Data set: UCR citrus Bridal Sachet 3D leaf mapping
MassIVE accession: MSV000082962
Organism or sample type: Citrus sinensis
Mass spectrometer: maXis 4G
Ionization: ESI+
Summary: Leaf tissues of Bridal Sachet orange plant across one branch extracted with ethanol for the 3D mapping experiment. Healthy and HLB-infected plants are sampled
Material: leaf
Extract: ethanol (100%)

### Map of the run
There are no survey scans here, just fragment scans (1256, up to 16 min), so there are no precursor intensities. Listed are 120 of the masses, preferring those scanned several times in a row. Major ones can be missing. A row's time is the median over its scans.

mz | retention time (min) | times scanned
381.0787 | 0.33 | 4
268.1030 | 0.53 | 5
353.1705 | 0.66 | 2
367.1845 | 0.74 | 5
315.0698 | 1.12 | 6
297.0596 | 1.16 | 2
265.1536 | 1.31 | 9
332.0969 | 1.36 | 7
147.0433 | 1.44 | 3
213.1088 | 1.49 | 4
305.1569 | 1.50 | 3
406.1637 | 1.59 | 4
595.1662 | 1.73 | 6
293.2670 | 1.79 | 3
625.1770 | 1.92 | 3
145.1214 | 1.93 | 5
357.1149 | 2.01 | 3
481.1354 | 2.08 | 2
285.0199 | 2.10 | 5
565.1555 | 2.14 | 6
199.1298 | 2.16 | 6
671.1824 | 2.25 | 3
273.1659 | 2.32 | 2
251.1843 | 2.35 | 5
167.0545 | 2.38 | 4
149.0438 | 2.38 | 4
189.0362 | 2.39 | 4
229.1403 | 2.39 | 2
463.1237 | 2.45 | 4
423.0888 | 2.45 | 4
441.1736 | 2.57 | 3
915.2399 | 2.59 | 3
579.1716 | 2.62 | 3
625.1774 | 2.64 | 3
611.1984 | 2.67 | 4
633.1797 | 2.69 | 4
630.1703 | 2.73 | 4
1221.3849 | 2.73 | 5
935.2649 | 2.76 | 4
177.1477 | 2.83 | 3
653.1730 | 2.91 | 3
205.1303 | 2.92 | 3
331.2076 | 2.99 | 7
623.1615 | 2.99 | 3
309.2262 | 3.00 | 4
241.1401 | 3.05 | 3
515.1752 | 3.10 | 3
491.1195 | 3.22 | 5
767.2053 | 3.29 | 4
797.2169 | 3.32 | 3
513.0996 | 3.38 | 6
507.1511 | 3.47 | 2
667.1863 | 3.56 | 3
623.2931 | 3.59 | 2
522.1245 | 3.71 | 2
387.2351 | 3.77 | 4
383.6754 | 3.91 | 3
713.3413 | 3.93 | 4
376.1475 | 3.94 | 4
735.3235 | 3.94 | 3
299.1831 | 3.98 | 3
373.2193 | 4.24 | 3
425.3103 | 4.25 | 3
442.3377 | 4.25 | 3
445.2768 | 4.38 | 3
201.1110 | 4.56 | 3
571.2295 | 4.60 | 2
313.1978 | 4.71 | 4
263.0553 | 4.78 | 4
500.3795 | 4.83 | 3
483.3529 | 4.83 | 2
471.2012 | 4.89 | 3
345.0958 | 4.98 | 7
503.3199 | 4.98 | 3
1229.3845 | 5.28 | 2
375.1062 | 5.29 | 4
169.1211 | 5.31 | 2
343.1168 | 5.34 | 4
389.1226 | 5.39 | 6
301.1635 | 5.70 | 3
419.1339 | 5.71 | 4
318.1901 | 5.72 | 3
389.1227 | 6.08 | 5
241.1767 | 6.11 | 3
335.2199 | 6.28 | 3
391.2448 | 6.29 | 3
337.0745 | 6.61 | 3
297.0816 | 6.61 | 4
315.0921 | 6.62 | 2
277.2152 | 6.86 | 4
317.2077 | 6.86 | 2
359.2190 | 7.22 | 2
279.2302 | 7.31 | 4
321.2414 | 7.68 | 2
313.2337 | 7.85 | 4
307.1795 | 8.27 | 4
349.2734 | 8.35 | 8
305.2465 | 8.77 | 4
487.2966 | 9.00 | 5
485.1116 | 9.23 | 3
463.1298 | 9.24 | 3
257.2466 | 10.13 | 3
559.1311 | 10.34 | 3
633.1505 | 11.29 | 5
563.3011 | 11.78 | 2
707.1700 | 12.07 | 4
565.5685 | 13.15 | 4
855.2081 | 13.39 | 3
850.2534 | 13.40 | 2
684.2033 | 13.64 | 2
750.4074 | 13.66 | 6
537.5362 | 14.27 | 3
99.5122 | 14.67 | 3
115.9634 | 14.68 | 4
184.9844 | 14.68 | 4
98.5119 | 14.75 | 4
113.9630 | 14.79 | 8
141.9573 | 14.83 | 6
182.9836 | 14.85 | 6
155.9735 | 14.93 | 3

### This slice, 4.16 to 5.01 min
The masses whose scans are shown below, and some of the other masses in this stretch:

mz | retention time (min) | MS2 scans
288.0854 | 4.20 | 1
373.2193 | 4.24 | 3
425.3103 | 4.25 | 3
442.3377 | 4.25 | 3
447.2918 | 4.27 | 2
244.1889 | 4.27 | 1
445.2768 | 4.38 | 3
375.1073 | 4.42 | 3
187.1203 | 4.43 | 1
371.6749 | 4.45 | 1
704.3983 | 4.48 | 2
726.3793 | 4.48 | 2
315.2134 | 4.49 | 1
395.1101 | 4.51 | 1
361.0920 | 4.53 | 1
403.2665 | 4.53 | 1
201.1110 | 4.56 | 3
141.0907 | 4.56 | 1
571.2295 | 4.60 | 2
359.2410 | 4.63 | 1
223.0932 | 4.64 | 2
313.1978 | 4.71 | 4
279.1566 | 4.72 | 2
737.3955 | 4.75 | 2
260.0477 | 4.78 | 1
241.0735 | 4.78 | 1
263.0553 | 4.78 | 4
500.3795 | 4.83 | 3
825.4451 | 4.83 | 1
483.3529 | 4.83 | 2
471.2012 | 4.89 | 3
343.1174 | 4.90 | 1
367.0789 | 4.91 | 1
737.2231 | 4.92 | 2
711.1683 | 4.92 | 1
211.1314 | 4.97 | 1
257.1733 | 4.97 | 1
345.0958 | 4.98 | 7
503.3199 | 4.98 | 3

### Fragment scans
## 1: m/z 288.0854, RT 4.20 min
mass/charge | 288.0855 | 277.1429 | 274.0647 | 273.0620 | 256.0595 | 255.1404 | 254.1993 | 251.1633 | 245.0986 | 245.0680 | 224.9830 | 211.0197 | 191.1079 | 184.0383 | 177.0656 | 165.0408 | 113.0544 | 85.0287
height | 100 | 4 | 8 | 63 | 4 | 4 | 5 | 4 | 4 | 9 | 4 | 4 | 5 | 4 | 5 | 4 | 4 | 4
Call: Likely formula C15H13NO5 ([M+H]+, ion C15H14NO5+). A better scan would help confirm this.
Peak formulas, by exact mass:
m/z 85.0287 C4H5O2+
m/z 184.0383 C11H6NO2+ loss of C4H8O3
m/z 256.0595 C14H10NO4+ loss of CH4O
m/z 288.0855 C15H14NO5+ precursor

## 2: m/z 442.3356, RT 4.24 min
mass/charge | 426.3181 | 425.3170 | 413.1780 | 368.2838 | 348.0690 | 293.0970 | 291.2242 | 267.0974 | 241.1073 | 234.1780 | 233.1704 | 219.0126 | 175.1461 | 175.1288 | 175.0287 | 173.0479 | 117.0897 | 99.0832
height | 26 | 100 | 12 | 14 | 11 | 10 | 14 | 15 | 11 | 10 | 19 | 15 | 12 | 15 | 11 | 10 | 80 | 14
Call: Ion formula probably C21H48NO8+. Another ion of the same compound would help confirm this.

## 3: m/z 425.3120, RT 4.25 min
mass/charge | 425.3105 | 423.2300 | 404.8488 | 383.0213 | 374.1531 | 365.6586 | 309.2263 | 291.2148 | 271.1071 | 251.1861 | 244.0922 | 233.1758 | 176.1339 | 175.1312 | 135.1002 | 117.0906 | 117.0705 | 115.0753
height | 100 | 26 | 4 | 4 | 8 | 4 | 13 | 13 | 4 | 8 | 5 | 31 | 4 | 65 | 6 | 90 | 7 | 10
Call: Likely PPG (7), CC(O)COC(C)COC(C)COC(C)COC(C)COC(C)COC(C)CO or a close isomer (C21H44O8, [M+H]+). Class: Organooxygen compounds.
Peak formulas, by exact mass:
m/z 115.0753 C6H11O2+
m/z 117.0705 C9H9+
m/z 117.0906 C6H13O2+
m/z 135.1002 C6H15O3+
m/z 175.1312 C9H19O3+
m/z 233.1758 C12H25O4+ loss of C9H20O4
m/z 251.1861 C12H27O5+ loss of C9H18O3
m/z 291.2148 C15H31O5+ loss of C6H14O3
m/z 309.2263 C15H33O6+ loss of C6H12O2
m/z 425.3105 C21H45O8+ precursor
Chance of each structure for C21H44O8 [M+H]+:
0.45 PPG (7), CC(O)COC(C)COC(C)COC(C)COC(C)COC(C)COC(C)CO
0.06 OCCCOCCCOCCCOCCCOCCCOCCCOCCCO
0.49 not listed

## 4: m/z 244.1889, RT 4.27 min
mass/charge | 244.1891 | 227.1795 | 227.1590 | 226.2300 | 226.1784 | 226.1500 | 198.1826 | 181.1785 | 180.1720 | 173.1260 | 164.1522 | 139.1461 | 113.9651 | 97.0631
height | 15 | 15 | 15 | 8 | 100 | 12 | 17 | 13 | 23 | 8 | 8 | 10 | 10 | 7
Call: Likely formula C13H25NO3 ([M+H]+, ion C13H26NO3+). A better scan would help confirm this.
Peak formulas, by exact mass:
m/z 97.0631 C6H9O+ loss of C7H17NO2
m/z 139.1461 C10H19+ loss of C3H7NO3
m/z 198.1826 C12H24NO+ loss of CH2O2
m/z 226.1784 C13H24NO2+ loss of H2O
m/z 244.1891 C13H26NO3+ precursor

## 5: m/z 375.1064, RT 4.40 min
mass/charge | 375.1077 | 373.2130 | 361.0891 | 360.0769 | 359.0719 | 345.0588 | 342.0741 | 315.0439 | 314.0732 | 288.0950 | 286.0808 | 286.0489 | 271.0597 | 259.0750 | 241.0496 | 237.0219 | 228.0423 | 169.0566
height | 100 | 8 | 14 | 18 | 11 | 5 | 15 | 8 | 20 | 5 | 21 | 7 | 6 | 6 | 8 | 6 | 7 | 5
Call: Likely formula C19H18O8 ([M+H]+, ion C19H19O8+).

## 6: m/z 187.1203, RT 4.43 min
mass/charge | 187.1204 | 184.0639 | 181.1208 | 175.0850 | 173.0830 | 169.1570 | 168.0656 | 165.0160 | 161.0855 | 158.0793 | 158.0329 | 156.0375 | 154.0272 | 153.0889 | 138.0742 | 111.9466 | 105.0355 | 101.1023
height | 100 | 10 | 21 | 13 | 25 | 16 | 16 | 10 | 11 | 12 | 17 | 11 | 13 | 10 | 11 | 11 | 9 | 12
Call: The ion is C10H16N2Na+. Another ion of the same compound would help confirm this. Some main peaks are unassigned, so the spectrum may be mixed.

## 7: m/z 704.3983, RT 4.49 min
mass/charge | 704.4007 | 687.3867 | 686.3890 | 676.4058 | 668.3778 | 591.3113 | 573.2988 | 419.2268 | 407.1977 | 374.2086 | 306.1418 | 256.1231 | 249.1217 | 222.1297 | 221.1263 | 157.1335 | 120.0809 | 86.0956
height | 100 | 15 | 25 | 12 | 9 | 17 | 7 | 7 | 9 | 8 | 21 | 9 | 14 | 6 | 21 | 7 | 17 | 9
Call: Likely formula C34H53N7O9 ([M+H]+, ion C34H54N7O9+).
Peak formulas, by exact mass:
m/z 86.0956 C5H12N+
m/z 120.0809 C8H10N+
m/z 157.1335 C8H17N2O+
m/z 249.1217 C13H17N2O3+
m/z 256.1231 C6H18N5O6+
m/z 668.3778 C34H50N7O7+ loss of 2 H2O
m/z 676.4058 C33H54N7O8+ loss of CO
m/z 686.3890 C34H52N7O8+ loss of H2O
m/z 704.4007 C34H54N7O9+ precursor

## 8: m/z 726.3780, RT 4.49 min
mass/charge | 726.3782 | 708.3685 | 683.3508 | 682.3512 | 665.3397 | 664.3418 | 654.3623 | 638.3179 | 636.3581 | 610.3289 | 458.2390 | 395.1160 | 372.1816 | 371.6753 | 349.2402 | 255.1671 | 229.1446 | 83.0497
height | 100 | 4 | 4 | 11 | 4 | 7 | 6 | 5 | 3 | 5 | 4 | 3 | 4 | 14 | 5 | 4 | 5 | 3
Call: Elutes with scan 7, and the two masses fit one molecule, C34H53N7O9, as [M+H]+ there and [M+Na]+ here. That would make the ion C34H53N7NaO9+.
Peak formulas, by exact mass:
m/z 83.0497 C5H7O+
m/z 708.3685 C34H51N7NaO8+ loss of H2O
m/z 726.3782 C34H53N7NaO9+ precursor

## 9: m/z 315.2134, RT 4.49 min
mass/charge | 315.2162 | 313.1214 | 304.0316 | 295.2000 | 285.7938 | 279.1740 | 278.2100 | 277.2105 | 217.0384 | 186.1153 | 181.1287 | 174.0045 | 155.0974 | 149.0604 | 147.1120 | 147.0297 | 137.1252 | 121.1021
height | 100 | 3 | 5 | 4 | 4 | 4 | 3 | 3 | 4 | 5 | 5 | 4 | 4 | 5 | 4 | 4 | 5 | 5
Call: The ion is C15H32NaO5+. Another ion of the same compound would help confirm this.

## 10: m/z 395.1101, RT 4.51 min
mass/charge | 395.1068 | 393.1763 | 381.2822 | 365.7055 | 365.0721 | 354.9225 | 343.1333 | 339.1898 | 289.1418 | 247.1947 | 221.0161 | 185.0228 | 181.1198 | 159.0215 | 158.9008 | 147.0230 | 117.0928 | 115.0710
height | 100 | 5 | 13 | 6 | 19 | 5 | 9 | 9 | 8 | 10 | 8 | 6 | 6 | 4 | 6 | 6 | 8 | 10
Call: Ion formula probably C20H20NaO7+. A better scan would help confirm this.

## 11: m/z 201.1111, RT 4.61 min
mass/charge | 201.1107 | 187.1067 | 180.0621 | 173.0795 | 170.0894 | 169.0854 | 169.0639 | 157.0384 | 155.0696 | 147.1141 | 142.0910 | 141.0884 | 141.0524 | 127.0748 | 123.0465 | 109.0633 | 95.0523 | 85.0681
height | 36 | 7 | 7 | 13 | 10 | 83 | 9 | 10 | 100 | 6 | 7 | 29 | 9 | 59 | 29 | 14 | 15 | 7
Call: Likely formula C10H16O4 ([M+H]+, ion C10H17O4+). A better scan would help confirm this.
Peak formulas, by exact mass:
m/z 109.0633 C7H9O+ loss of C3H8O3
m/z 127.0748 C7H11O2+ loss of C3H6O2
m/z 155.0696 C8H11O3+ loss of C2H6O
m/z 169.0854 C9H13O3+ loss of CH4O
m/z 173.0795 C8H13O4+ loss of C2H4
m/z 201.1107 C10H17O4+ precursor

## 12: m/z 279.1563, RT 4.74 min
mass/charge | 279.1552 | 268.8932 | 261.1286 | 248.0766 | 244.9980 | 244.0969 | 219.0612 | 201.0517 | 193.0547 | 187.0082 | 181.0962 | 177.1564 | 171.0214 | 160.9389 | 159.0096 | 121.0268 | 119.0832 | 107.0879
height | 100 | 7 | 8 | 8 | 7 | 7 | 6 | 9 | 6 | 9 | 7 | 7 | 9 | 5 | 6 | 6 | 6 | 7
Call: Ion formula probably C14H24NaO4+. Another ion of the same compound would help confirm this.

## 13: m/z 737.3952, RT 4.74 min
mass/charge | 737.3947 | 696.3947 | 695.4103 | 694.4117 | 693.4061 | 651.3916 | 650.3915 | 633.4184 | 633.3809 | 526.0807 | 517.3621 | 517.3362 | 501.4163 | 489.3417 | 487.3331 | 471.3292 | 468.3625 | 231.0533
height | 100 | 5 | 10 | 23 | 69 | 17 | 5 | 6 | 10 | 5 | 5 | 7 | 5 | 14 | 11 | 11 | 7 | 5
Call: Ion formula probably C43H53N4O7+. A better scan would help confirm this.

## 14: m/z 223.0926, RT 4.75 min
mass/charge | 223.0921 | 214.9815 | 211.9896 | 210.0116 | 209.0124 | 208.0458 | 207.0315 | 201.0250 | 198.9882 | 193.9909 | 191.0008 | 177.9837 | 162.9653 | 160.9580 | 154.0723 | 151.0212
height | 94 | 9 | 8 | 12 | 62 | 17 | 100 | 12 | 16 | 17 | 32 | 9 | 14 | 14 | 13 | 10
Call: Elutes with scan 11, and together they fit one molecule, C10H16O4, as [M+H]+ there and [M+Na]+ here. Without that clue: Reads as siloxane background ion. A better scan would help confirm this.

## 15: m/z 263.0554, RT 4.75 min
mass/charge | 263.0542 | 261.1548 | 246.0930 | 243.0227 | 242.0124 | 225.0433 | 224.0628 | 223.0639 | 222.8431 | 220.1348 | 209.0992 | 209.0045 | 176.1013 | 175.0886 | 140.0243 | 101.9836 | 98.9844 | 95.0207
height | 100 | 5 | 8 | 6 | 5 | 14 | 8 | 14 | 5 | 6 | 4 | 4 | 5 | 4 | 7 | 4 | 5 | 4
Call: Reads as siloxane background ion. A better scan would help confirm this.

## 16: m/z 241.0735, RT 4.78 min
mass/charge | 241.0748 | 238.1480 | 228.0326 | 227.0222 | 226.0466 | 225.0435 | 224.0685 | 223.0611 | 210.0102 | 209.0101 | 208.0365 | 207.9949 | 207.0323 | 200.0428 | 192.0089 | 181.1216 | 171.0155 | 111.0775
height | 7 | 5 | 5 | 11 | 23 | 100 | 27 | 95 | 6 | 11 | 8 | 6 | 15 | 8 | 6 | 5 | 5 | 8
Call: Reads as siloxane background ion. A better scan would help confirm this.

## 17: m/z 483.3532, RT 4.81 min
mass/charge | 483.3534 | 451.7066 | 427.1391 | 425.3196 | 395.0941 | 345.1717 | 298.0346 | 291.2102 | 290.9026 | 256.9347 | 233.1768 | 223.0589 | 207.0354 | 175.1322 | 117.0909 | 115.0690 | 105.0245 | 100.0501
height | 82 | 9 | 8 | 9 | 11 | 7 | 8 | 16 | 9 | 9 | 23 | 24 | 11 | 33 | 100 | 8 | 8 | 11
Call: Likely PPG (8), CC(O)COC(C)COC(C)COC(C)COC(C)COC(C)COC(C)COC(C)CO (C24H50O9, [M+H]+). Class: Organooxygen compounds.
Peak formulas, by exact mass:
m/z 117.0909 C6H13O2+
m/z 175.1322 C9H19O3+
m/z 483.3534 C24H51O9+ precursor
Chance of each structure for C24H50O9 [M+H]+:
0.79 PPG (8), CC(O)COC(C)COC(C)COC(C)COC(C)COC(C)COC(C)COC(C)CO
0.21 not listed

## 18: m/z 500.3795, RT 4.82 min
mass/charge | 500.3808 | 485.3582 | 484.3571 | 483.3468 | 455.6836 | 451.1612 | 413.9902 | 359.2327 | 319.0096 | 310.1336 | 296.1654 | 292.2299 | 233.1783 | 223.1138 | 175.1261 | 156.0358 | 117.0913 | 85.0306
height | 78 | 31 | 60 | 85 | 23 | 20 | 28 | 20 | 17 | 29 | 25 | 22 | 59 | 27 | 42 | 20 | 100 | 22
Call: Comes out with scan 17, and together they fit one molecule, C24H50O9, as [M+H]+ there and [M+NH4]+ here. So this ion is probably C24H54NO9+.

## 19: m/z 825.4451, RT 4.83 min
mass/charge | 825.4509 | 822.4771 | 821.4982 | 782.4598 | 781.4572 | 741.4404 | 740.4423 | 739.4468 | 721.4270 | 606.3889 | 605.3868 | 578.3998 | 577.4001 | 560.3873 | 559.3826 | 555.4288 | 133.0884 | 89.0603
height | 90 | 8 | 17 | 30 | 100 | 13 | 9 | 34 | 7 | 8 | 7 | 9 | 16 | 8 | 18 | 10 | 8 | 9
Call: Neutral losses: CO2 to 781.4572, C3H2O3 to 739.4468. Formula: undetermined. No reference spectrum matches.

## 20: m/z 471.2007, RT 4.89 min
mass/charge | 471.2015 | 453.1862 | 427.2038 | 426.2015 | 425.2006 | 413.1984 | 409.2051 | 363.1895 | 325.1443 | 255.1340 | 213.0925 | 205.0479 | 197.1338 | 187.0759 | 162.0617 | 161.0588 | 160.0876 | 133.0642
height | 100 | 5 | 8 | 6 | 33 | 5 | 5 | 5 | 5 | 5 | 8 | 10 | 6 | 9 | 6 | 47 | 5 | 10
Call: Likely Limonin, CC1(C)OC2CC(=O)OCC23C1CC(=O)C1(C)C3CCC2(C)C(c3ccoc3)OC(=O)C3OC321 or a close isomer (C26H30O8, [M+H]+).
Peak formulas, by exact mass:
m/z 133.0642 C9H9O+
m/z 161.0588 C10H9O2+
m/z 187.0759 C12H11O2+
m/z 205.0479 C11H9O4+
m/z 325.1443 C20H21O4+ loss of C6H10O4
m/z 453.1862 C26H29O7+ loss of H2O
m/z 471.2015 C26H31O8+ precursor
Chance of each structure for C26H30O8 [M+H]+:
0.35 Limonin, CC1(C)OC2CC(=O)OCC23C1CC(=O)C1(C)C3CCC2(C)C(c3ccoc3)OC(=O)C3OC321
0.06 CC1(O)CC2CC(=O)OCC23C1CC(=O)C1(C)C3CCC2(C)C(c3ccoc3)OC(=O)C3OC321
0.05 CC1(C)OC2CC(=O)OCC23C1CC(=O)C1(C)C3CCC2(C)C(c3ccco3)OC(=O)C3OC321
0.04 CC1(C)OC2CC(=O)OCC23C1C(=O)CC1(C)C3CCC2(C)C(c3ccoc3)OC(=O)C3OC321
0.03 CC1(C)OC2CCC(=O)OC23C1CC(=O)C1(C)C3CCC2(C)C(c3ccoc3)OC(=O)C3OC321
0.47 not listed

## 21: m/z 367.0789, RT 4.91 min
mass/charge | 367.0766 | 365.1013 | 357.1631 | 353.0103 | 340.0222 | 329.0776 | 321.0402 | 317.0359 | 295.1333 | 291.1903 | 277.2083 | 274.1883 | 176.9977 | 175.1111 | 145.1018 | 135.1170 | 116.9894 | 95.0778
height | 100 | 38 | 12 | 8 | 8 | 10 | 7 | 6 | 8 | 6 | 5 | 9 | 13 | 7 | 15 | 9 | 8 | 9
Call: Ion formula probably C18H16NaO7+. A better scan would help confirm this.

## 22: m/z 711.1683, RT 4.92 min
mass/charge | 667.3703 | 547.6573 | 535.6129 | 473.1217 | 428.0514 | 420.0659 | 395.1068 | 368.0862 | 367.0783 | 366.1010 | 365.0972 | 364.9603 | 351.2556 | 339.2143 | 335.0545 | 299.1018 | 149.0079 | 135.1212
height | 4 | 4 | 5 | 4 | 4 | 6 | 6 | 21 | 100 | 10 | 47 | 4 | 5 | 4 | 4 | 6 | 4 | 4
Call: Ion formula probably C36H32NaO14+.
Peak formulas, by exact mass:
m/z 299.1018 C19H16NaO2+

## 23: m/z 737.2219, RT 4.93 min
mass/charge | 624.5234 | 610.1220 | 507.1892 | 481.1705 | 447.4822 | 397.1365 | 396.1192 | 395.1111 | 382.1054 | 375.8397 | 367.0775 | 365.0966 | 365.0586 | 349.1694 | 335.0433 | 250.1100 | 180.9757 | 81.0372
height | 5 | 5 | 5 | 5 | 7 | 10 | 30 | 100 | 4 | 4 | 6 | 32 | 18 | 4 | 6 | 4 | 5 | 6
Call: Ion formula probably C32H42NaO18+. A better scan would help confirm this.
Peak formulas, by exact mass:
m/z 507.1892 C18H35O16+

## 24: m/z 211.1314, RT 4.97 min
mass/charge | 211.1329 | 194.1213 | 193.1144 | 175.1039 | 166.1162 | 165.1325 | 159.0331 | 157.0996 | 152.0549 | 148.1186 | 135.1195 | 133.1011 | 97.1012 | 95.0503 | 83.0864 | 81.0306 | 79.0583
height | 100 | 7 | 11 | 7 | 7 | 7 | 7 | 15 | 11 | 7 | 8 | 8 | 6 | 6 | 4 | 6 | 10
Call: Ion formula probably C12H19O3+. A better scan would help confirm this.

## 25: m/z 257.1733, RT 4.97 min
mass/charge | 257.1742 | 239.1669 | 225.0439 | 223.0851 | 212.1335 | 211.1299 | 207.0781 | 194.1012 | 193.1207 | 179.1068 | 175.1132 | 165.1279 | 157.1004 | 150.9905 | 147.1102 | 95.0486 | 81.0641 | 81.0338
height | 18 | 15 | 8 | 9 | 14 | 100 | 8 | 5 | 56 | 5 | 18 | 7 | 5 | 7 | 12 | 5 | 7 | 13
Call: Ion formula probably C14H25O4+. A better scan would help confirm this. Some main peaks are unassigned, so the spectrum may be mixed.

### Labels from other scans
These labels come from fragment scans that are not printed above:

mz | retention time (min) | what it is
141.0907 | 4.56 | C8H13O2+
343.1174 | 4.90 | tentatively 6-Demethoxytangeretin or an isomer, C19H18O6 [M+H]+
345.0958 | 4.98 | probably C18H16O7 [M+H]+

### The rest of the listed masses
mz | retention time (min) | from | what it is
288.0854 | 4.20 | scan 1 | probably C15H13NO5 [M+H]+
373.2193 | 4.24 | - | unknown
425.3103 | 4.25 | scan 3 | likely PPG (7) or an isomer, C21H44O8 [M+H]+, usually a lab contaminant
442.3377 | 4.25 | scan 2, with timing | probably [M+NH4]+ of the molecule that gives 425.3103 (likely PPG (7) or an isomer), usually a lab contaminant
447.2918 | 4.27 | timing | probably [M+Na]+ of the molecule that gives 425.3103 (likely PPG (7) or an isomer), usually a lab contaminant
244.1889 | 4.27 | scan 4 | probably C13H25NO3 [M+H]+
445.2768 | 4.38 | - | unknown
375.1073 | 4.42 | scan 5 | probably C19H18O8 [M+H]+
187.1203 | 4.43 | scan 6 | probably C10H16N2Na+ (the spectrum may be mixed)
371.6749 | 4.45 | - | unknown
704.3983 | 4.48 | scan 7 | probably C34H53N7O9 [M+H]+
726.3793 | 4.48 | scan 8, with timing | probably [M+Na]+ of the molecule that gives 704.3983 (C34H53N7O9)
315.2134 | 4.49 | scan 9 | probably C15H32NaO5+
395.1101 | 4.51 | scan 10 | tentatively C20H20NaO7+
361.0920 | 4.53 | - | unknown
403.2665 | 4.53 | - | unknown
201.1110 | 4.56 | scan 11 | probably C10H16O4 [M+H]+
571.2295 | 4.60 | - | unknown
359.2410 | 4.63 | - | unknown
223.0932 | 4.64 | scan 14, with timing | probably [M+Na]+ of the molecule that gives 201.1110 (C10H16O4)
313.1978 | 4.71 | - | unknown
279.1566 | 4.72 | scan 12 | tentatively C14H24NaO4+
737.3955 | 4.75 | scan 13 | tentatively C43H53N4O7+
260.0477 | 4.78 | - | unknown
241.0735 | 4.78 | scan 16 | probably a siloxane background ion
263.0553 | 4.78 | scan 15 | probably a siloxane background ion
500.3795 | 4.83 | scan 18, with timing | probably [M+NH4]+ of the molecule that gives 483.3529 (likely PPG (8)), usually a lab contaminant
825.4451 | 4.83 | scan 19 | unknown
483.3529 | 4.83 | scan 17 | likely PPG (8), C24H50O9 [M+H]+, usually a lab contaminant
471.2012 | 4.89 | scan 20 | likely Limonin or an isomer, C26H30O8 [M+H]+
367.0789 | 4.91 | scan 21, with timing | probably [M+Na]+ of the molecule that gives 345.0958 (C18H16O7)
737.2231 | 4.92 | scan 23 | tentatively C32H42NaO18+
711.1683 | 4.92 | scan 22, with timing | probably [2M+Na]+ of the molecule that gives 345.0958 (C18H16O7)
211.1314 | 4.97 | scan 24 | tentatively C12H19O3+
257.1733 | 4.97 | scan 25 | tentatively C14H25O4+ (the spectrum may be mixed)
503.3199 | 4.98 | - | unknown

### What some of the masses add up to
- At 4.25 min, 3 masses probably come from one molecule, likely PPG (7) or an isomer (C21H44O8), usually a lab contaminant: 425.3103 [M+H]+, 447.2918 [M+Na]+ and 442.3377 [M+NH4]+.
- At 4.48 min, 2 masses probably come from one molecule, C34H53N7O9: 704.3983 [M+H]+ and 726.3793 [M+Na]+.
- At 4.56 min, 2 masses probably come from one molecule, C10H16O4: 201.1110 [M+H]+ and 223.0932 [M+Na]+.
- At 4.83 min, 2 masses probably come from one molecule, likely PPG (8) (C24H50O9), usually a lab contaminant: 483.3529 [M+H]+ and 500.3795 [M+NH4]+.
- At 4.98 min, 3 masses probably come from one molecule, C18H16O7: 345.0958 [M+H]+, 367.0789 [M+Na]+ and 711.1683 [2M+Na]+.